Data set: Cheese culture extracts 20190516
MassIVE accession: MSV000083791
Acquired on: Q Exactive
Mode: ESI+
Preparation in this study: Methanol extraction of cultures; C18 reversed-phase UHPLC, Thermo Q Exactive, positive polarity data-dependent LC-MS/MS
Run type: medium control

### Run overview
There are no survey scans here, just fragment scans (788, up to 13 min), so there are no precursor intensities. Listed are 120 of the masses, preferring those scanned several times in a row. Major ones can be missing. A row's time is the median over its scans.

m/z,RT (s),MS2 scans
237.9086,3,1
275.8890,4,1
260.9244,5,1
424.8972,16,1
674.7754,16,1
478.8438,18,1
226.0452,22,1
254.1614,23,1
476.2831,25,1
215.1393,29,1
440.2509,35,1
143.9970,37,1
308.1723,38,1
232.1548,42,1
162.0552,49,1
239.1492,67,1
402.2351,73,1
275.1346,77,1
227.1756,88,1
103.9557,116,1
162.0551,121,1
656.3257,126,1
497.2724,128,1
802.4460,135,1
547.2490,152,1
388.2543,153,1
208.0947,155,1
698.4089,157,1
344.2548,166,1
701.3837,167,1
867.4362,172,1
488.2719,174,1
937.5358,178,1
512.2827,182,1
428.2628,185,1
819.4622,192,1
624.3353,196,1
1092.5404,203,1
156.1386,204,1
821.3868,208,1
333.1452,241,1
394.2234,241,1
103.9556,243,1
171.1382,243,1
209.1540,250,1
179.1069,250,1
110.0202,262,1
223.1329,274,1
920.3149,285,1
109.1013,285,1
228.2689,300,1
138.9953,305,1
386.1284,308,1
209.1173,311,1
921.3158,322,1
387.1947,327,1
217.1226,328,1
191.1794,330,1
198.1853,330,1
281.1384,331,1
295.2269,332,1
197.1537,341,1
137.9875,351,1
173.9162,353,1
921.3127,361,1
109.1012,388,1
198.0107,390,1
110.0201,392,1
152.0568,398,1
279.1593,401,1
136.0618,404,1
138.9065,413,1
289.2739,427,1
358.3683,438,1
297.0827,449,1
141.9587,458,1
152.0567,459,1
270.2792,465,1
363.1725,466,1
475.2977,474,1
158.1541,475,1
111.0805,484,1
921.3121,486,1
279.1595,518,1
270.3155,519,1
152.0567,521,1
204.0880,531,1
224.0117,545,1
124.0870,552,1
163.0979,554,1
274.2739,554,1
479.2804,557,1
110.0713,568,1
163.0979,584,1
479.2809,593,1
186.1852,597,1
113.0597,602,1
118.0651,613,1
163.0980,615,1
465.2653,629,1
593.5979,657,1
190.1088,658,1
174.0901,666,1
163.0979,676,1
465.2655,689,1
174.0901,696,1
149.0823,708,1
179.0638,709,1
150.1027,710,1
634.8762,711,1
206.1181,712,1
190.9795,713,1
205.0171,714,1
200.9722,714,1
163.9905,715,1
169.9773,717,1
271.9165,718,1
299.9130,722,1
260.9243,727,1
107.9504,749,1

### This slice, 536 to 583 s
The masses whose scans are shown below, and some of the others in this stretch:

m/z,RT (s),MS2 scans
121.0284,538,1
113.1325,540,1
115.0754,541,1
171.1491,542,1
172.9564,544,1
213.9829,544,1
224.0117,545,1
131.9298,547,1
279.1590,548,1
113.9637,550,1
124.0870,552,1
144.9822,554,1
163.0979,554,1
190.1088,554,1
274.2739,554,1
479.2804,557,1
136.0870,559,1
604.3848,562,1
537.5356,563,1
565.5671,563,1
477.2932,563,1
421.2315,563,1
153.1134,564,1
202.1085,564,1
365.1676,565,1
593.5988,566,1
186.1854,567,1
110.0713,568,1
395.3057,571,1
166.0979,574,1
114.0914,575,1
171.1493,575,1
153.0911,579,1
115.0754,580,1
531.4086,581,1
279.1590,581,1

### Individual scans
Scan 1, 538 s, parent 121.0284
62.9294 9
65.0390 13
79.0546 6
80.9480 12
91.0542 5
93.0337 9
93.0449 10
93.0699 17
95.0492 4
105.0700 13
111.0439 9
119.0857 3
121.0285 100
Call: The ion is C7H5O2+.

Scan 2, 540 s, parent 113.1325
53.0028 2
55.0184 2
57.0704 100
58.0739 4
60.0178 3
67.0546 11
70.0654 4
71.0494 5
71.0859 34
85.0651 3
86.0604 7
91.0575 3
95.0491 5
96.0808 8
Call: Tentative composition C8H17+. This spectrum alone may not be enough to confirm it.
Peaks:
  57.0704 C4H9+
  71.0859 C5H11+

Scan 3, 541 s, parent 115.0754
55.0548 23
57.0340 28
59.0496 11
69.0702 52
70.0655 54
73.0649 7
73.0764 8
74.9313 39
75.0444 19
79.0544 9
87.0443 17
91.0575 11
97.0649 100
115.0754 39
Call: Mass differences fit H2O to 97.0649, C2H4 to 87.0443, CH2O2 to 69.0702, C2H4O2 to 55.0548. By mass alone: 97.0649 C6H9O+, 87.0443 C4H7O2+, 75.0444 C3H7O2+, 73.0764 C3H9N2+, 73.0649 C4H9O+, 70.0655 C4H8N+, 69.0702 C5H9+, 59.0496 C3H7O+, 57.0340 C3H5O+, 55.0548 C4H7+. Commonly read as 70.0655 (proline immonium), though other structures fit. No confident formula. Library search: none.

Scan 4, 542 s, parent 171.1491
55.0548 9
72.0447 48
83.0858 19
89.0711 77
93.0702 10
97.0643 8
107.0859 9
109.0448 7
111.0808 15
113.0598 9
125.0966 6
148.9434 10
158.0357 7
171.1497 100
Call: Tentatively 3-Cyclohexyl-1,1-dimethylurea, CN(C)C(=O)NC1CCCCC1 or a related isomer (C9H18N2O, [M+H]+).
Peaks:
  55.0548 C4H7+
  72.0447 C3H6NO+
  83.0858 C6H11+
  89.0711 C3H9N2O+
  93.0702 C7H9+
  97.0643 C6H9O+
  107.0859 C8H11+
  111.0808 C7H11O+
  125.0966 C8H13O+
  171.1497 C9H19N2O+ (precursor)
Chance of each structure for C9H18N2O [M+H]+:
  3-Cyclohexyl-1,1-dimethylurea, CN(C)C(=O)NC1CCCCC1 32%
  other 68%

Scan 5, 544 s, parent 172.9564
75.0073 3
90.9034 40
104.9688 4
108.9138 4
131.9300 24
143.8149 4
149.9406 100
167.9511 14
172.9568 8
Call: Likely inorganic or metal-containing ion.

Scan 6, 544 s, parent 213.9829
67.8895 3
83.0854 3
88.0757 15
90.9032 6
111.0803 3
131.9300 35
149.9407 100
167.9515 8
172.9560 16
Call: Likely inorganic or metal-containing ion.

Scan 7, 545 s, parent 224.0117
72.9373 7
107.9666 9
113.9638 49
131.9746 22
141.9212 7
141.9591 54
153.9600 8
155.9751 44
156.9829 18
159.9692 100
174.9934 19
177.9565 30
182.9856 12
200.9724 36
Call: Likely inorganic or metal-containing ion.

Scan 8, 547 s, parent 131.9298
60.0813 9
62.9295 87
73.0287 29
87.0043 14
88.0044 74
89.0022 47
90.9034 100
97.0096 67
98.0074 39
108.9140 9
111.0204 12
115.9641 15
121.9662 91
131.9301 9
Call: Likely inorganic or metal-containing ion.

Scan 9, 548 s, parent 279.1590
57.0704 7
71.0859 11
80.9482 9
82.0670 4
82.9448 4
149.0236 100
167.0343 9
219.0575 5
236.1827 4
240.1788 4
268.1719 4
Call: Tentatively MEHP, CCCCC(CC)COC(=O)c1ccccc1C(=O)O or a related isomer (C16H22O4, [M+H]+). Class: Benzene and substituted derivatives.
Peaks:
  57.0704 C4H9+
  71.0859 C5H11+
  149.0236 C8H5O3+
  167.0343 C8H7O4+
Chance of each structure for C16H22O4 [M+H]+:
  MEHP, CCCCC(CC)COC(=O)c1ccccc1C(=O)O 36%
  Octyl hydrogen phthalate, CCCCCCCCOC(=O)c1ccccc1C(=O)O 4%
  other 60%

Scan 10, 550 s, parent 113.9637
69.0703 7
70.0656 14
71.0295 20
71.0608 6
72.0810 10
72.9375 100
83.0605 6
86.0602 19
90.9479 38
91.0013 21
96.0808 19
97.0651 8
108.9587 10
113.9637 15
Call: Likely iron adduct ion: FeC2H4NO+.

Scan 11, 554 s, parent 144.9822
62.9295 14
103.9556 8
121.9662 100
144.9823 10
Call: Likely inorganic or metal-containing ion.

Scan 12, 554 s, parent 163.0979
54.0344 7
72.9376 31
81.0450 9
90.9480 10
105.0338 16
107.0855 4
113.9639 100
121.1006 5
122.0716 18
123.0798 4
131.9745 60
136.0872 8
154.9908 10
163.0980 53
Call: The ion is C8H11N4+. This scan alone may not settle the call. Much of the strong signal is not assigned to this ion.

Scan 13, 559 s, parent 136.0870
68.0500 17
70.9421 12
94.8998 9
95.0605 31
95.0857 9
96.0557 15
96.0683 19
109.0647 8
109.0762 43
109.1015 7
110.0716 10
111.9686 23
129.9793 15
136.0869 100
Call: The ion is C7H10N3+. This scan alone may not settle the call.
Peaks:
  68.0500 C4H6N+
  95.0605 C5H7N2+
  96.0557 C4H6N3+
  109.0762 C6H9N2+
  110.0716 C5H8N3+
  136.0869 C7H10N3+ (precursor)

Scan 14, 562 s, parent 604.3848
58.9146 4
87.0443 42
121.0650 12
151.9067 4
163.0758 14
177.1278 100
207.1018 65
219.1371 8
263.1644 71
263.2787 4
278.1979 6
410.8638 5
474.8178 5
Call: [M+NH4]+ of C34H50O8, probably Cc1cc(CCC(=O)OCCOCCOCCOC(=O)CCc2cc(C)c(O)c(C(C)(C)C)c2)cc(C(C)(C)C)c1O. Class: Benzene and substituted derivatives.
Peaks:
  87.0443 C4H7O2+
  121.0650 C8H9O+
  163.0758 C10H11O2+
  177.1278 C12H17O+ (piece *Cc1cc(C)c(O)c(C(C)(C)C)c1)
  207.1018 C12H15O3+
  263.1644 C16H23O3+ (piece *CCOC(=O)CCc1cc(C)c(O)c(C(C)(C)C)c1)
Chance of each structure for C34H50O8 [M+NH4]+:
  Cc1cc(CCC(=O)OCCOCCOCCOC(=O)CCc2cc(C)c(O)c(C(C)(C)C)c2)cc(C(C)(C)C)c1O 72%
  other 28%

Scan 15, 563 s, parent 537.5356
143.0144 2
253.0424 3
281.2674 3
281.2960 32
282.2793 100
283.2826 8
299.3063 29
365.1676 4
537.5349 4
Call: Tentatively N-[2-(hexadecanoylamino)ethyl]hexadecanamide, CCCCCCCCCCCCCCCC(=O)NCCNC(=O)CCCCCCCCCCCCCCC or a related isomer (C34H68N2O2, [M+H]+). Class: Fatty Acyls.
Peaks:
  281.2960 C18H37N2+
  282.2793 C18H36NO+
  299.3063 C18H39N2O+
  537.5349 C34H69N2O2+ (precursor)

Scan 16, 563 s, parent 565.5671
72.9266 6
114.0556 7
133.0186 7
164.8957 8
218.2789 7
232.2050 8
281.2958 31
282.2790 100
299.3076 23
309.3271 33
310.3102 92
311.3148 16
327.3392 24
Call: Likely N-[2-(hexadecanoylamino)ethyl]octadecanamide, CCCCCCCCCCCCCCCCCC(=O)NCCNC(=O)CCCCCCCCCCCCCCC or a close isomer (C36H72N2O2, [M+H]+).
Peaks:
  114.0556 C5H8NO2+
  281.2958 C18H37N2+
  282.2790 C18H36NO+
  309.3271 C20H41N2+
  310.3102 C20H40NO+

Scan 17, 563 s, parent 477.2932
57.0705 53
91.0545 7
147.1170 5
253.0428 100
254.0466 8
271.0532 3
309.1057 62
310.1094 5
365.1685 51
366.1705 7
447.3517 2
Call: Tentative composition C28H43FO3P+.
Peaks:
  57.0705 C4H9+
  91.0545 C7H7+
  147.1170 C11H15+
  253.0428 C12H11FO3P+
  309.1057 C16H19FO3P+
  365.1685 C20H27FO3P+
Chance of each structure for C28H42FO3P [M+H]+:
  CC(C)(C)c1ccc(OP(=O)(F)Oc2ccc(C(C)(C)C)cc2C(C)(C)C)c(C(C)(C)C)c1 49%
  other 51%

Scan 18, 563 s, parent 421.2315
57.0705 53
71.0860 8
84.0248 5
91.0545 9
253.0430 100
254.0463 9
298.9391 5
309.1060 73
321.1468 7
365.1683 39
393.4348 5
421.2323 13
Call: Mass differences fit C4H8 to 365.1683. Candidate ion formulas, none certain: C26H33N2OS+, score 0.59. Top candidate: [M+H]+ of C26H32N2OS. Assuming C26H33N2OS+: fragment formulas: 365.1683 C22H25N2OS+, 309.1060 C18H17N2OS+, 253.0430 C14H9N2OS+, 91.0545 C7H7+, 71.0860 C5H11+, 57.0705 C4H9+. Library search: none.

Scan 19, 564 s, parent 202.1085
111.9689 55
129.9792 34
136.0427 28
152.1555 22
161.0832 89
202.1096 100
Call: The ion is C10H12N5+. This scan alone may not settle the call.

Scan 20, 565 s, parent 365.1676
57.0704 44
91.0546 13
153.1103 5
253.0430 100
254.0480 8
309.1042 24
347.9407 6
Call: Mass differences fit C4H8 to 309.1042. By mass alone: 91.0546 C7H7+, 57.0704 C4H9+. No confident formula. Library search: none.

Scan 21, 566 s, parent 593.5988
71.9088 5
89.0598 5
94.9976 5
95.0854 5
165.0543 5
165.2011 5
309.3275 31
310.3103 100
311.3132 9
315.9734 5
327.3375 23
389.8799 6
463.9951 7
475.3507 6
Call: Likely CCCCCCCCCCCCCCCCCC(=O)NCCNC(=O)CCCCCCCCCCCCCCCCC or a close isomer (C38H76N2O2, [M+H]+). Class: Fatty Acyls.
Peaks:
  95.0854 C7H11+
  309.3275 C20H41N2+
  310.3103 C20H40NO+
  327.3375 C20H43N2O+

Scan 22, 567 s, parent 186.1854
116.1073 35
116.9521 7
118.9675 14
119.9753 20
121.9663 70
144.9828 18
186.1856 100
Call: Ion C11H24NO+, likely [M+H]+ of C11H23NO; structure open.

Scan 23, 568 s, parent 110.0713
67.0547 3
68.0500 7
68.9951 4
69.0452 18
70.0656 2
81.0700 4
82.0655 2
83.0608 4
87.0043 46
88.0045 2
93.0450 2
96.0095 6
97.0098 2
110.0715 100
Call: Tentative composition C5H8N3+.

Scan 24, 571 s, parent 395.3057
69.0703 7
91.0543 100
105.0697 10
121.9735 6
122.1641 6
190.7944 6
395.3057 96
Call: Tentative composition C26H39N2O+.
Peaks:
  69.0703 C5H9+
  91.0543 C7H7+
  105.0697 C8H9+
  395.3057 C26H39N2O+ (precursor)
Chance of each structure for C26H38N2O [M+H]+:
  (4-butylphenyl)-(4-decoxyphenyl)diazene, CCCCCCCCCCOc1ccc(N=Nc2ccc(CCCC)cc2)cc1 12%
  other 88%

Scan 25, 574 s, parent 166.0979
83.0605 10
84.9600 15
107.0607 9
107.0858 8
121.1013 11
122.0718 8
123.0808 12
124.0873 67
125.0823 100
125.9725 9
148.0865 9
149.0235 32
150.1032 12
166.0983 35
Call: Ion C8H12N3O+, likely [M+H]+ of C8H11N3O; structure open.

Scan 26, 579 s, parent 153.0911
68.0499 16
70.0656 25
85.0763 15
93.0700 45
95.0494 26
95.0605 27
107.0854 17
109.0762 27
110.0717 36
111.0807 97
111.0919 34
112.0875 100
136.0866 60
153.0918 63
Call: Mass differences fit C2H2O to 111.0807, CH2O2 to 107.0854, C2H4O2 to 93.0700. By mass alone: 136.0866 C7H10N3+, 111.0919 C6H11N2+, 111.0807 C7H11O+, 110.0717 C5H8N3+, 109.0762 C6H9N2+, 107.0854 C8H11+, 95.0605 C5H7N2+, 95.0494 C6H7O+, 93.0700 C7H9+, 85.0763 C4H9N2+. Commonly read as 110.0717 (histidine immonium), though other structures fit. No confident formula. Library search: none.

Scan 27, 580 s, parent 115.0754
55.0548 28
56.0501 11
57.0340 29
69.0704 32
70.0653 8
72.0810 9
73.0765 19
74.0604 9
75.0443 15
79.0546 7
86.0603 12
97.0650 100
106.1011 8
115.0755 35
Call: Ion C6H11O2+, likely [M+H]+ of C6H10O2; structure open.
Peaks:
  55.0548 C4H7+
  57.0340 C3H5O+
  69.0704 C5H9+
  75.0443 C3H7O2+
  79.0546 C6H7+
  97.0650 C6H9O+
  115.0755 C6H11O2+ (precursor)
Chance of each structure for C6H10O2 [M+H]+:
  Hexane-2,5-dione, CC(=O)CCC(C)=O 18%
  4-hydroxyhex-4-en-2-one, CC=C(O)CC(C)=O 8%
  1-prop-1-en-2-yloxypropan-2-one, C=C(C)OCC(C)=O 4%
  other 70%

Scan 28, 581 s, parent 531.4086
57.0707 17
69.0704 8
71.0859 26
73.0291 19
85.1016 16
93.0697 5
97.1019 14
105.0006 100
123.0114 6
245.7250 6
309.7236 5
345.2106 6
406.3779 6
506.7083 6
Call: Likely CCCCCCCCCCCCOC(=O)CCSCCC(=O)OCCCCCCC(O)CCCCC or a close isomer (C30H58O5S, [M+H]+).
Peaks:
  57.0707 C4H9+
  69.0704 C5H9+
  71.0859 C5H11+
  73.0291 C3H5O2+
  85.1016 C6H13+
  93.0697 C7H9+
  97.1019 C7H13+
  105.0006 C3H5O2S+
  123.0114 C3H7O3S+
  345.2106 C18H33O4S+

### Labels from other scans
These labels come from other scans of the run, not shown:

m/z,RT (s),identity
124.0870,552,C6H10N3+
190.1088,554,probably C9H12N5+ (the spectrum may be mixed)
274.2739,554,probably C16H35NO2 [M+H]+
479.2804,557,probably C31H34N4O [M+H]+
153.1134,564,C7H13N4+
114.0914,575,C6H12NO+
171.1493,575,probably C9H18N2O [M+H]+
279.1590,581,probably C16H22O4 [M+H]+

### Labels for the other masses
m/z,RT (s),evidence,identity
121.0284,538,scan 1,probably C7H5O2+
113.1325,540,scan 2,tentatively C8H17+
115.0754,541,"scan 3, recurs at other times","unassigned (perhaps background, or a peak's tail)"
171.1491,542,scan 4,"tentatively 3-Cyclohexyl-1,1-dimethylurea or an isomer, C9H18N2O [M+H]+"
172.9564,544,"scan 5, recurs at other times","probably an inorganic or metal-containing ion (perhaps background, or a peak's tail)"
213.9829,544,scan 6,probably an inorganic or metal-containing ion
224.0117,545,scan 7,probably an inorganic or metal-containing ion
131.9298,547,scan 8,probably an inorganic or metal-containing ion
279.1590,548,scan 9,"tentatively MEHP or an isomer, C16H22O4 [M+H]+, usually a lab contaminant"
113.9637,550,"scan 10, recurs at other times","probably an iron adduct ion (perhaps background, or a peak's tail)"
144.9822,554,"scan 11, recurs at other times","probably an inorganic or metal-containing ion (perhaps background, or a peak's tail)"
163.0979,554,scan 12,probably C8H11N4+ (the spectrum may be mixed)
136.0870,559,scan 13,probably C7H10N3+
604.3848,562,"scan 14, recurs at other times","likely Cc1cc(CCC(=O)OCCOCCOCCOC(=O)CCc2cc(C)c(O)c(C(C)(C)C)c2)cc(C(C)(C)C)c1O, C34H50O8 [M+NH4]+, usually a lab contaminant (perhaps background, or a peak's tail)"
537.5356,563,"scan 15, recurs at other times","tentatively N-[2-(hexadecanoylamino)ethyl]hexadecanamide or an isomer, C34H68N2O2 [M+H]+, usually a lab contaminant (perhaps background, or a peak's tail)"
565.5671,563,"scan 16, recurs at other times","likely N-[2-(hexadecanoylamino)ethyl]octadecanamide or an isomer, C36H72N2O2 [M+H]+, usually a lab contaminant (perhaps background, or a peak's tail)"
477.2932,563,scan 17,tentatively C28H43FO3P+
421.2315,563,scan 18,unassigned
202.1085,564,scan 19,probably C10H12N5+
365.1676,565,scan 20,unassigned
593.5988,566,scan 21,"likely CCCCCCCCCCCCCCCCCC(=O)NCCNC(=O)CCCCCCCCCCCCCCCCC or an isomer, C38H76N2O2 [M+H]+, usually a lab contaminant"
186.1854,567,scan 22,probably C11H23NO [M+H]+
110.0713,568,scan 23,tentatively C5H8N3+
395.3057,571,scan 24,tentatively C26H39N2O+
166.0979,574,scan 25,probably C8H11N3O [M+H]+
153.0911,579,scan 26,unassigned
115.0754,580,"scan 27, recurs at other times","probably C6H10O2 [M+H]+ (perhaps background, or a peak's tail)"
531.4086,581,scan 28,"likely CCCCCCCCCCCCOC(=O)CCSCCC(=O)OCCCCCCC(O)CCCCC or an isomer, C30H58O5S [M+H]+, usually a lab contaminant"